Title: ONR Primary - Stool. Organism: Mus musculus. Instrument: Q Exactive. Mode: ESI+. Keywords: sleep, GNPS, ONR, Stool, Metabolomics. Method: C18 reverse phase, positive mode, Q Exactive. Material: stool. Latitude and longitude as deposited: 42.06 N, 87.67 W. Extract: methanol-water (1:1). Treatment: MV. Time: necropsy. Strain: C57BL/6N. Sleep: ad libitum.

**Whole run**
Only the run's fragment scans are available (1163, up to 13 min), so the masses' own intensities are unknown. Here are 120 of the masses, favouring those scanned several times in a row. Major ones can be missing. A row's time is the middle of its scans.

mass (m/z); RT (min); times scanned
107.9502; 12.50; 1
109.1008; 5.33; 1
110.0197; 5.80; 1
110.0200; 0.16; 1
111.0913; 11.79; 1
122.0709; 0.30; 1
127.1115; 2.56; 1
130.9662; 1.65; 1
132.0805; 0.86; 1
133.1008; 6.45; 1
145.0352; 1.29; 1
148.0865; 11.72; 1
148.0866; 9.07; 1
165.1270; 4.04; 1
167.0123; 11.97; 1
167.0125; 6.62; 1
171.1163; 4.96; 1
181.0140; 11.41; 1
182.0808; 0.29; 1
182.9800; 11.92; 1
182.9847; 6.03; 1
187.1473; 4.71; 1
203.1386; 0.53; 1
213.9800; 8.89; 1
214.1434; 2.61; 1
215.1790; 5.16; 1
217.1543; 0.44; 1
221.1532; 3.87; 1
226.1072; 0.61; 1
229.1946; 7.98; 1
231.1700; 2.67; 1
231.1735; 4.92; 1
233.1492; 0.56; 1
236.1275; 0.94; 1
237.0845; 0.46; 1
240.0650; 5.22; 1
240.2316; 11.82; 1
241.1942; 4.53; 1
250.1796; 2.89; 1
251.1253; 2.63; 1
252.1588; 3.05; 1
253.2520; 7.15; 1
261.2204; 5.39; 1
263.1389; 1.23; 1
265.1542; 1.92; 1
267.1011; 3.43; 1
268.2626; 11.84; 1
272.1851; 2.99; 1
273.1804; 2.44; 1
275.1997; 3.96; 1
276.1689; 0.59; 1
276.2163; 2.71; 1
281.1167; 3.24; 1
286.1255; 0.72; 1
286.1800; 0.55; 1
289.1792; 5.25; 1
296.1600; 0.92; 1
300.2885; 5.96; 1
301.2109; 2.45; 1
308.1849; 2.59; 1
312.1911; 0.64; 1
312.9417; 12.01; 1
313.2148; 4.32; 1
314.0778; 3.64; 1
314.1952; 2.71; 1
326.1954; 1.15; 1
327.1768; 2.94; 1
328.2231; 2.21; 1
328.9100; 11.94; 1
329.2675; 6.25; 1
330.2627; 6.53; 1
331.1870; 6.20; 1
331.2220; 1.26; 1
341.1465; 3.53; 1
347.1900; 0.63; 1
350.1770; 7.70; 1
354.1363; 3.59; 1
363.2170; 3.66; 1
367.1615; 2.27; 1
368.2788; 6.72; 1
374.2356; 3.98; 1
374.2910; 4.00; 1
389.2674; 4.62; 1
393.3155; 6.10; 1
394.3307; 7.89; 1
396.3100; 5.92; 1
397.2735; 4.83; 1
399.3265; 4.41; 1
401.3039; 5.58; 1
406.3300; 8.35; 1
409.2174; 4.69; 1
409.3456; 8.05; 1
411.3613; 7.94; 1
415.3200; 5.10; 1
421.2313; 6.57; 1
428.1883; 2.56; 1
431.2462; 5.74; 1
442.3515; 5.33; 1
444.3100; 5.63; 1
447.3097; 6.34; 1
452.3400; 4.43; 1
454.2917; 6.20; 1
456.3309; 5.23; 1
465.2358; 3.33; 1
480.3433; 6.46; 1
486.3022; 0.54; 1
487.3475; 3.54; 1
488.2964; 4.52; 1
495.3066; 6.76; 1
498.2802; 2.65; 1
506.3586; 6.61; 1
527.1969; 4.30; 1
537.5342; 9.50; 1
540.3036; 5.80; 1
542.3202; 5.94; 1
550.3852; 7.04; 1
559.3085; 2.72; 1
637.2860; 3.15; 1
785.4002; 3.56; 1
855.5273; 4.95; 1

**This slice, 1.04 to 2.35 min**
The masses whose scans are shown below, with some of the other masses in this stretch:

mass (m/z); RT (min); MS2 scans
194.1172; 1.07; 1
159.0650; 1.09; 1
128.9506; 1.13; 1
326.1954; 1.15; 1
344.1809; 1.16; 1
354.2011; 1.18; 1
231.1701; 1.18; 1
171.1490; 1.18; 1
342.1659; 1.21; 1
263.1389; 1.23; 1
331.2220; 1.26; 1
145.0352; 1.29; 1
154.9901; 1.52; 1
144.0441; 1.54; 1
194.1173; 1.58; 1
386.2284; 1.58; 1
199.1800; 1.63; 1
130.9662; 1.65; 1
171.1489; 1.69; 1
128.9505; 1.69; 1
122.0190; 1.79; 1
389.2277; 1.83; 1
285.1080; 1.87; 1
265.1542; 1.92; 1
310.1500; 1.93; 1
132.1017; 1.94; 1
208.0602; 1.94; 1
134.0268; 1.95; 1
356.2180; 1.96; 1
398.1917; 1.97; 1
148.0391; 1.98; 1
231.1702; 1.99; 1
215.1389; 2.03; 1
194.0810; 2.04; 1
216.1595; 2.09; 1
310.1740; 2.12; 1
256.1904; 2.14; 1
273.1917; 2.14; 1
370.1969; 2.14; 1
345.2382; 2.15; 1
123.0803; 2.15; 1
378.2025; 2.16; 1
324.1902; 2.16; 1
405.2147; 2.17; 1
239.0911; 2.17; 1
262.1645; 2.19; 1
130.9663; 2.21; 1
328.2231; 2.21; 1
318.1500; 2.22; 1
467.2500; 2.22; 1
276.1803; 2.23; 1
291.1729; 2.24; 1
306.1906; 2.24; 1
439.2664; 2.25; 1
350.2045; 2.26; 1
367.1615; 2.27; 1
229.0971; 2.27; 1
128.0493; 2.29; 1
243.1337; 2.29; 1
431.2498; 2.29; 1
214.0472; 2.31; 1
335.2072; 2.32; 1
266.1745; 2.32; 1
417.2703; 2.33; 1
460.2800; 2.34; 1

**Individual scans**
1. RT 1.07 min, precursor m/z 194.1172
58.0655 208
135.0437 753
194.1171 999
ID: Likely formula C11H16NO2 ([M]+, ion C11H16NO2+). Estimated probability 0.88.
Possible structures for C11H16NO2 [M]+ (probability): (4-carboxyphenyl)methyl-trimethylazanium, C[N+](C)(C)Cc1ccc(C(=O)O)cc1 0.50 | (3-carboxyphenyl)methyl-trimethylazanium, C[N+](C)(C)Cc1cccc(C(=O)O)c1 0.06 | none of these 0.44
Peak assignments: 58.0655 C3H8N+ | 135.0437 C8H7O2+ (C3H9N lost) | 194.1171 precursor

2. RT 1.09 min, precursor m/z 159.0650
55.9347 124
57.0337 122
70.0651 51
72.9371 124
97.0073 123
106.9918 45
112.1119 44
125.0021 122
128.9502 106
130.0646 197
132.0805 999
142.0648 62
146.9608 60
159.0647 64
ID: Tentative composition C7H11O4+. This spectrum alone may not be enough to confirm it.

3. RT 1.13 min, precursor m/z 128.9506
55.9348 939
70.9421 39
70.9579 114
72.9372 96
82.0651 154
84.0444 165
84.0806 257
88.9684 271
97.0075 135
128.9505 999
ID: Reads as inorganic or metal-containing ion. Estimated probability 0.80.

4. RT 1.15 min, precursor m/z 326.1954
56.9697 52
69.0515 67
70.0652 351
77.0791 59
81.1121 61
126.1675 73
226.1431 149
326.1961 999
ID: Tentative composition C17H28NO5+. Estimated probability 0.50.
Possible structures for C17H27NO5 [M+H]+ (probability): COC(=O)C=C1CCOCC1C1CCCN1C(=O)OC(C)(C)C 0.10 | none of these 0.90
Peak assignments: 70.0652 C4H8N+ | 226.1431 C12H20NO3+ | 326.1961 precursor

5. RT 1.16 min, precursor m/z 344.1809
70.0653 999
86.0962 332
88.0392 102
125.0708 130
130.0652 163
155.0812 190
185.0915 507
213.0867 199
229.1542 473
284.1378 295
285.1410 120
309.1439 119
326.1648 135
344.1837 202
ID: [M+H]+ of C15H25N3O6; a weak lead is Asp-Pro-Ile, CCC(C)C(NC(=O)C1CCCN1C(=O)C(N)CC(=O)O)C(=O)O or something close to it. Estimated probability 0.52.
Possible structures for C15H25N3O6 [M+H]+ (probability): Asp-Pro-Ile, CCC(C)C(NC(=O)C1CCCN1C(=O)C(N)CC(=O)O)C(=O)O 0.24 | Asp-Pro-Leu, CC(C)CC(NC(=O)C1CCCN1C(=O)C(N)CC(=O)O)C(=O)O 0.16 | none of these 0.60
Peak assignments: 70.0653 C4H8N+ | 86.0962 C5H12N+ | 88.0392 C3H6NO2+ | 125.0708 C6H9N2O+ | 130.0652 C9H8N+ | 155.0812 C7H11N2O2+ | 185.0915 C8H13N2O3+ | 213.0867 C9H13N2O4+ | 229.1542 C11H21N2O3+ | 309.1439 C15H21N2O5+ (H2O + NH3 lost) | 344.1837 precursor

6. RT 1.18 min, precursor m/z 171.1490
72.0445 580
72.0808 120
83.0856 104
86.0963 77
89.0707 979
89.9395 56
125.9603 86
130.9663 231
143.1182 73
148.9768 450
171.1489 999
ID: Tentatively 3-Cyclohexyl-1,1-dimethylurea, CN(C)C(=O)NC1CCCCC1 (C9H18N2O, [M+H]+). Estimated probability 0.58.
Possible structures for C9H18N2O [M+H]+ (probability): 3-Cyclohexyl-1,1-dimethylurea, CN(C)C(=O)NC1CCCCC1 0.58 | none of these 0.42
Peak assignments: 72.0445 C3H6NO+ (C6H13N lost) | 72.0808 C4H10N+ (C5H9NO lost) | 83.0856 C6H11+ (C3H8N2O lost) | 86.0963 C5H12N+ (C4H7NO lost) | 89.0707 C3H9N2O+ (C6H10 lost) | 143.1182 C7H15N2O+ (C2H4 lost) | 171.1489 precursor

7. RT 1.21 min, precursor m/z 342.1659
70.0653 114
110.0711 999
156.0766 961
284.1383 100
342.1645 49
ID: Tentative composition C15H24N3O6+. A better scan would help confirm this. Estimated probability 0.59.
Peak assignments: 70.0653 C4H8N+ | 110.0711 C5H8N3+ | 156.0766 C6H10N3O2+ | 342.1645 precursor

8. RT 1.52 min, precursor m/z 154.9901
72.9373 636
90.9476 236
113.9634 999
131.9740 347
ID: Reads as inorganic or metal-containing ion. Estimated probability 0.80.

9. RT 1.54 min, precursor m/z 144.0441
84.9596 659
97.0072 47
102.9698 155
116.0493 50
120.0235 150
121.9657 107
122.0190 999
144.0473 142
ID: Tentative composition C9H6NO+. A better scan would help confirm this. Much of the strong signal is not assigned to this ion.

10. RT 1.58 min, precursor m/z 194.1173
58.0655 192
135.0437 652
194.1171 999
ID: Likely formula C11H16NO2 ([M]+, ion C11H16NO2+). Estimated probability 0.88.
Possible structures for C11H16NO2 [M]+ (probability): (4-carboxyphenyl)methyl-trimethylazanium, C[N+](C)(C)Cc1ccc(C(=O)O)cc1 0.50 | (3-carboxyphenyl)methyl-trimethylazanium, C[N+](C)(C)Cc1cccc(C(=O)O)c1 0.06 | none of these 0.44
Peak assignments: 58.0655 C3H8N+ | 135.0437 C8H7O2+ (C3H9N lost) | 194.1171 precursor

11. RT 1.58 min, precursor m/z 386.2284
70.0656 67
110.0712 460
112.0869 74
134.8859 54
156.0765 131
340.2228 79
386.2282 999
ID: Tentative composition C18H32N3O6+. Estimated probability 0.62. Class: Carboxylic acids and derivatives.
Peak assignments: 70.0656 C4H8N+ | 110.0712 C5H8N3+ | 112.0869 C5H10N3+ | 156.0765 C6H10N3O2+ | 340.2228 C17H30N3O4+ (CH2O2 lost) | 386.2282 precursor

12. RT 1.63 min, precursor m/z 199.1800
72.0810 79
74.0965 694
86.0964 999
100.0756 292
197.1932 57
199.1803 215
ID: Ion formula C11H23N2O+; adduct and structure open. A better scan would help confirm this. Estimated probability 0.96.
Peak assignments: 72.0810 C4H10N+ | 74.0965 C4H12N+ | 86.0964 C5H12N+ | 100.0756 C5H10NO+ (C6H13N lost) | 199.1803 precursor

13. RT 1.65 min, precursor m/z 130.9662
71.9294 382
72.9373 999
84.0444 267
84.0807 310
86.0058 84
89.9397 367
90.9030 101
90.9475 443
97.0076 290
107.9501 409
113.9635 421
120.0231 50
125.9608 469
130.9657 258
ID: Reads as inorganic or metal-containing ion. Estimated probability 0.80.

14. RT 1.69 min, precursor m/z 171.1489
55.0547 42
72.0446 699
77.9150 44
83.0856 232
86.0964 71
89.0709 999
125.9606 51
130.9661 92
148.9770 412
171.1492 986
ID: Likely formula C9H18N2O ([M+H]+, ion C9H19N2O+). Estimated probability 0.89.
Possible structures for C9H18N2O [M+H]+ (probability): 3-Cyclohexyl-1,1-dimethylurea, CN(C)C(=O)NC1CCCCC1 0.14 | none of these 0.86
Peak assignments: 55.0547 C4H7+ | 72.0446 C3H6NO+ (C6H13N lost) | 83.0856 C6H11+ (C3H8N2O lost) | 86.0964 C5H12N+ (C4H7NO lost) | 89.0709 C3H9N2O+ (C6H10 lost) | 171.1492 precursor

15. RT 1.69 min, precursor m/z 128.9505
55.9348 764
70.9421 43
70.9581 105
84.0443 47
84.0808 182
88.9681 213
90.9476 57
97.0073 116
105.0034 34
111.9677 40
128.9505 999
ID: Reads as inorganic or metal-containing ion. Estimated probability 0.80.

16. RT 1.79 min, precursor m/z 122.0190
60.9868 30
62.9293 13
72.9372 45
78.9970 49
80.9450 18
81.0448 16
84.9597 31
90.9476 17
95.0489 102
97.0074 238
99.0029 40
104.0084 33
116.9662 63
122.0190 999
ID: Losses from the precursor: H2O to 104.0084. No confident formula. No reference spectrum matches.

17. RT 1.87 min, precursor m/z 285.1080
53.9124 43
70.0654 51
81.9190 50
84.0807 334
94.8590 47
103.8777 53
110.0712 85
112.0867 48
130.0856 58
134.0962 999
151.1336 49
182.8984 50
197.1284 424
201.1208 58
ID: Low-mass fragments fit 110.0712 C5H8N3+, 84.0807 C5H10N+, 70.0654 C4H8N+. Often a marker: 84.0807 (lysine or pipecolate immonium); isomers are possible. Tentative formulas, best first: C12H17N2O6+, score 0.19. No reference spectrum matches.

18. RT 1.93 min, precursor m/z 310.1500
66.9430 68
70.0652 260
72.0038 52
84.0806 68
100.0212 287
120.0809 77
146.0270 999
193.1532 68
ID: Low-mass fragments fit 84.0806 C5H10N+, 70.0652 C4H8N+. Often a marker: 70.0652 (proline immonium); isomers are possible. Tentative formulas, best first: C13H28NO3S2+, score 0.09. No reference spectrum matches.

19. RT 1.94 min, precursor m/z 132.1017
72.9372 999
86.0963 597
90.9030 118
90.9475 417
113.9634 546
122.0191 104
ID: Likely formula C6H13NO2 ([M+H]+, ion C6H14NO2+). Much of the strong signal is not assigned to this ion.

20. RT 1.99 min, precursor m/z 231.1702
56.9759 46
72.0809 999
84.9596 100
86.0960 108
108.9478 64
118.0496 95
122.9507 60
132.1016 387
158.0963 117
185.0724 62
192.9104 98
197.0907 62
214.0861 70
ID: Likely formula C11H22N2O3 ([M+H]+, ion C11H23N2O3+). Estimated probability 0.93. Class: Carboxylic acids and derivatives. A better scan would help confirm this.
Possible structures for C11H22N2O3 [M+H]+ (probability): Valylleucine, CC(C)CC(NC(=O)C(N)C(C)C)C(=O)O 0.16 | ValylIsoleucine, CCC(C)C(NC(=O)C(N)C(C)C)C(=O)O 0.05 | none of these 0.79
Peak assignments: 72.0809 C4H10N+ | 86.0960 C5H12N+ | 118.0496 C4H8NO3+ | 132.1016 C6H14NO2+ (C5H9NO lost)

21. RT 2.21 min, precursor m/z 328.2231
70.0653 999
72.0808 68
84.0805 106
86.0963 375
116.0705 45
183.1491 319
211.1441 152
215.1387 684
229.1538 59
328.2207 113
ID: Likely formula C16H29N3O4 ([M+H]+, ion C16H30N3O4+). Estimated probability 0.98.
Possible structures for C16H29N3O4 [M+H]+ (probability): Ile-Pro-Val, CCC(C)C(N)C(=O)N1CCCC1C(=O)NC(C(=O)O)C(C)C 0.28 | Leu-Pro-Val, CC(C)CC(N)C(=O)N1CCCC1C(=O)NC(C(=O)O)C(C)C 0.10 | CCC(C)C(NC(=O)C1CCCN1C(=O)C(N)C(C)C)C(=O)O 0.03 | none of these 0.59
Peak assignments: 70.0653 C4H8N+ | 72.0808 C4H10N+ | 84.0805 C5H10N+ | 86.0963 C5H12N+ | 116.0705 C5H10NO2+ | 183.1491 C10H19N2O+ | 211.1441 C11H19N2O2+ | 215.1387 C10H19N2O3+ | 229.1538 C11H21N2O3+ (C5H9NO lost) | 328.2207 precursor

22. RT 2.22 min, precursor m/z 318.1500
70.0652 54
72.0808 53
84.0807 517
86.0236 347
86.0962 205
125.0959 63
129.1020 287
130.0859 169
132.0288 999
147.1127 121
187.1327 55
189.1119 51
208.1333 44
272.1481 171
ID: Low-mass fragments fit 147.1127 C6H15N2O2+, 130.0859 C6H12NO2+, 86.0962 C5H12N+, 86.0236 C3H4NO2+, 84.0807 C5H10N+, 72.0808 C4H10N+, 70.0652 C4H8N+. Often a marker: 86.0962 (leucine or isoleucine immonium), 84.0807 (lysine or pipecolate immonium); isomers are possible. No confident formula. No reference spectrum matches.

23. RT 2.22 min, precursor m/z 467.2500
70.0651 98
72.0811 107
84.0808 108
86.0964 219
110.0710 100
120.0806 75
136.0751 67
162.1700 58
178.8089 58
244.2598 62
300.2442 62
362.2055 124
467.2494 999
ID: Tentative composition C22H35N4O7+. A better scan would help confirm this. Estimated probability 0.73.
Peak assignments: 70.0651 C4H8N+ | 72.0811 C4H10N+ | 84.0808 C5H10N+ | 86.0964 C5H12N+ | 110.0710 C5H8N3+ | 120.0806 C8H10N+ | 136.0751 C8H10NO+ | 362.2055 C19H28N3O4+ | 467.2494 precursor

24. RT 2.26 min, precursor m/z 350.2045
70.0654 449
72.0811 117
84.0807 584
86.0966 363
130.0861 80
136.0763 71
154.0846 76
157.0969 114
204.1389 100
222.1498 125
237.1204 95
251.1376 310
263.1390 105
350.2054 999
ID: Comes out with scan 21, and the two masses fit one molecule, C16H29N3O4, as [M+H]+ there and [M+Na]+ here. So this ion is probably C16H29N3NaO4+.
Peak assignments: 70.0654 C4H8N+ | 72.0811 C4H10N+ | 84.0807 C5H10N+ | 86.0966 C5H12N+ | 130.0861 C6H12NO2+ | 136.0763 C8H10NO+ | 157.0969 C7H13N2O2+ | 237.1204 C10H18N2NaO3+ | 251.1376 C13H19N2O3+ | 263.1390 C14H19N2O3+ | 350.2054 precursor

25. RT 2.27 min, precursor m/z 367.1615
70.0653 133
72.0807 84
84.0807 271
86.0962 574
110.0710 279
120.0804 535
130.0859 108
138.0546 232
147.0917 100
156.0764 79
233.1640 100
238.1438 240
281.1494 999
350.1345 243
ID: Ion formula C16H23N4O6+; adduct and structure open. A better scan would help confirm this. Estimated probability 0.91.
Peak assignments: 70.0653 C4H8N+ | 72.0807 C4H10N+ | 84.0807 C5H10N+ | 86.0962 C5H12N+ | 110.0710 C5H8N3+ | 120.0804 C8H10N+ | 130.0859 C6H12NO2+ | 138.0546 C7H8NO2+ | 147.0917 C9H11N2+ | 156.0764 C6H10N3O2+ | 233.1640 C14H21N2O+ | 238.1438 C13H20NO3+ | 281.1494 C14H21N2O4+ (C2H2N2O2 lost) | 350.1345 C16H20N3O6+ (NH3 lost)

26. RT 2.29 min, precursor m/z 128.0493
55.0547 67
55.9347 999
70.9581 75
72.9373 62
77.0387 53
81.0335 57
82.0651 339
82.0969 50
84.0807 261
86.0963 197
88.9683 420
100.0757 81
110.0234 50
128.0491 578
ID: Ion formula C9H6N+; adduct and structure open. Another ion of the same compound would help confirm this. Much of the strong signal is not assigned to this ion.

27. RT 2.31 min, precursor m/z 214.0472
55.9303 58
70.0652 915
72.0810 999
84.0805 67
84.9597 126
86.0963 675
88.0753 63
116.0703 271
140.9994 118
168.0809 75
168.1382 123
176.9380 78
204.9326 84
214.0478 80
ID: Tentative composition C10H9NNaO3+. Another ion of the same compound would help confirm this. Much of the strong signal is not assigned to this ion.

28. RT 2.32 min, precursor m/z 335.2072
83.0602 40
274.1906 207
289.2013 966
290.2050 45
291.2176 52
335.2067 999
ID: Losses from the precursor: CH2O2 to 289.2013. Tentative formulas, best first: C17H27N4O3+, score 0.89. The first would be C17H26N4O3 as [M+H]+. Under C17H27N4O3+: fragment formulas: 291.2176 C16H27N4O+, 289.2013 C16H25N4O+, 274.1906 C16H24N3O+, 83.0602 C4H7N2+. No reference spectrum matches.

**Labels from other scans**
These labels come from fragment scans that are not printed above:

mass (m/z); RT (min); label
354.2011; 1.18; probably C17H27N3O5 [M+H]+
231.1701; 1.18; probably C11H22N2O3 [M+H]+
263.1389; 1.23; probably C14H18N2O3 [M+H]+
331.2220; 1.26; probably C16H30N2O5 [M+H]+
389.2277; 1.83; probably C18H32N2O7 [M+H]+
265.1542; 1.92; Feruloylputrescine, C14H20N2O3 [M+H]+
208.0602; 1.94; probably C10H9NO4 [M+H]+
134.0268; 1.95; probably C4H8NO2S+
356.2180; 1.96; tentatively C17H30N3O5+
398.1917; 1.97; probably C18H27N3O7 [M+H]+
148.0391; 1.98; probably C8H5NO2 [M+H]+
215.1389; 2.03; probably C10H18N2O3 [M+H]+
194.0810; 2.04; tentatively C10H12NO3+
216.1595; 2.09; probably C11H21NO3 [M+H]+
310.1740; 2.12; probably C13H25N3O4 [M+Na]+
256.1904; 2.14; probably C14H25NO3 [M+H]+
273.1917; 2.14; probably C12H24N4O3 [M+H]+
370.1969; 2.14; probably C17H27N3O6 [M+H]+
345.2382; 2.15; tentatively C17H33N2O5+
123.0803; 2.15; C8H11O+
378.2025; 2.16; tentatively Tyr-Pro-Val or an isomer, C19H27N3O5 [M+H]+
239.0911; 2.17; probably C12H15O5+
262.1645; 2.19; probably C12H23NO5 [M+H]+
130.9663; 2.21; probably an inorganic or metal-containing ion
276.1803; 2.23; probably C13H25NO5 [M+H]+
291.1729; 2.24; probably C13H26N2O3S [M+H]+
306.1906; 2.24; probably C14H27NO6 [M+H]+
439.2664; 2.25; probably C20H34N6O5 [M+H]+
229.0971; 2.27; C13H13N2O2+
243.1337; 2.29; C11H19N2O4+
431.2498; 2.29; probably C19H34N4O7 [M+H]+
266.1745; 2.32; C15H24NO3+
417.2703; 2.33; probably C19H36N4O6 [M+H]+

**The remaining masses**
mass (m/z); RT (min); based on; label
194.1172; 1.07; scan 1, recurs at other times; probably C11H16NO2 [M]+ (perhaps background, or a peak's tail)
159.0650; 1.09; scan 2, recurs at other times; tentatively C7H11O4+ (perhaps background, or a peak's tail)
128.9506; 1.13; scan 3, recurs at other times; probably an inorganic or metal-containing ion (perhaps background, or a peak's tail)
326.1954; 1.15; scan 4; tentatively C17H28NO5+
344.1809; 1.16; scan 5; tentatively Asp-Pro-Ile or an isomer, C15H25N3O6 [M+H]+
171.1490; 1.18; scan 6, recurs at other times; tentatively 3-Cyclohexyl-1,1-dimethylurea, C9H18N2O [M+H]+ (perhaps background, or a peak's tail)
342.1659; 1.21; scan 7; tentatively C15H24N3O6+
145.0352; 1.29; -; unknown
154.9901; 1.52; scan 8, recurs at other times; probably an inorganic or metal-containing ion (perhaps background, or a peak's tail)
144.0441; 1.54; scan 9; tentatively C9H6NO+ (the spectrum may be mixed)
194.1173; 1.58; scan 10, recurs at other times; probably C11H16NO2 [M]+ (perhaps background, or a peak's tail)
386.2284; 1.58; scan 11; tentatively C18H32N3O6+
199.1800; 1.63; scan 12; probably C11H23N2O+
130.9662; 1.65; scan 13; probably an inorganic or metal-containing ion
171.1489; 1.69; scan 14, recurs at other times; probably C9H18N2O [M+H]+ (perhaps background, or a peak's tail)
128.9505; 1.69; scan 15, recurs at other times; probably an inorganic or metal-containing ion (perhaps background, or a peak's tail)
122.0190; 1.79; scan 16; unknown
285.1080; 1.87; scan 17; unknown
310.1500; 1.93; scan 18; unknown
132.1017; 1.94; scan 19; probably C6H13NO2 [M+H]+ (the spectrum may be mixed)
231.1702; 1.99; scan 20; probably C11H22N2O3 [M+H]+
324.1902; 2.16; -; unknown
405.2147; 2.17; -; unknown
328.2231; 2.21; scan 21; probably C16H29N3O4 [M+H]+
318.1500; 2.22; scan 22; unknown
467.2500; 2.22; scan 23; tentatively C22H35N4O7+
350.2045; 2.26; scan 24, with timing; probably [M+Na]+ of the molecule that gives 328.2231 (C16H29N3O4)
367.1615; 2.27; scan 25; probably C16H23N4O6+
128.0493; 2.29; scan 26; probably C9H6N+ (the spectrum may be mixed)
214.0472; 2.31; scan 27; tentatively C10H9NNaO3+ (the spectrum may be mixed)
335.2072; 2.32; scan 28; unknown
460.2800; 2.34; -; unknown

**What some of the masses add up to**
- At 2.21 min, 2 masses probably come from one molecule, C16H29N3O4: 328.2231 [M+H]+ and 350.2045 [M+Na]+.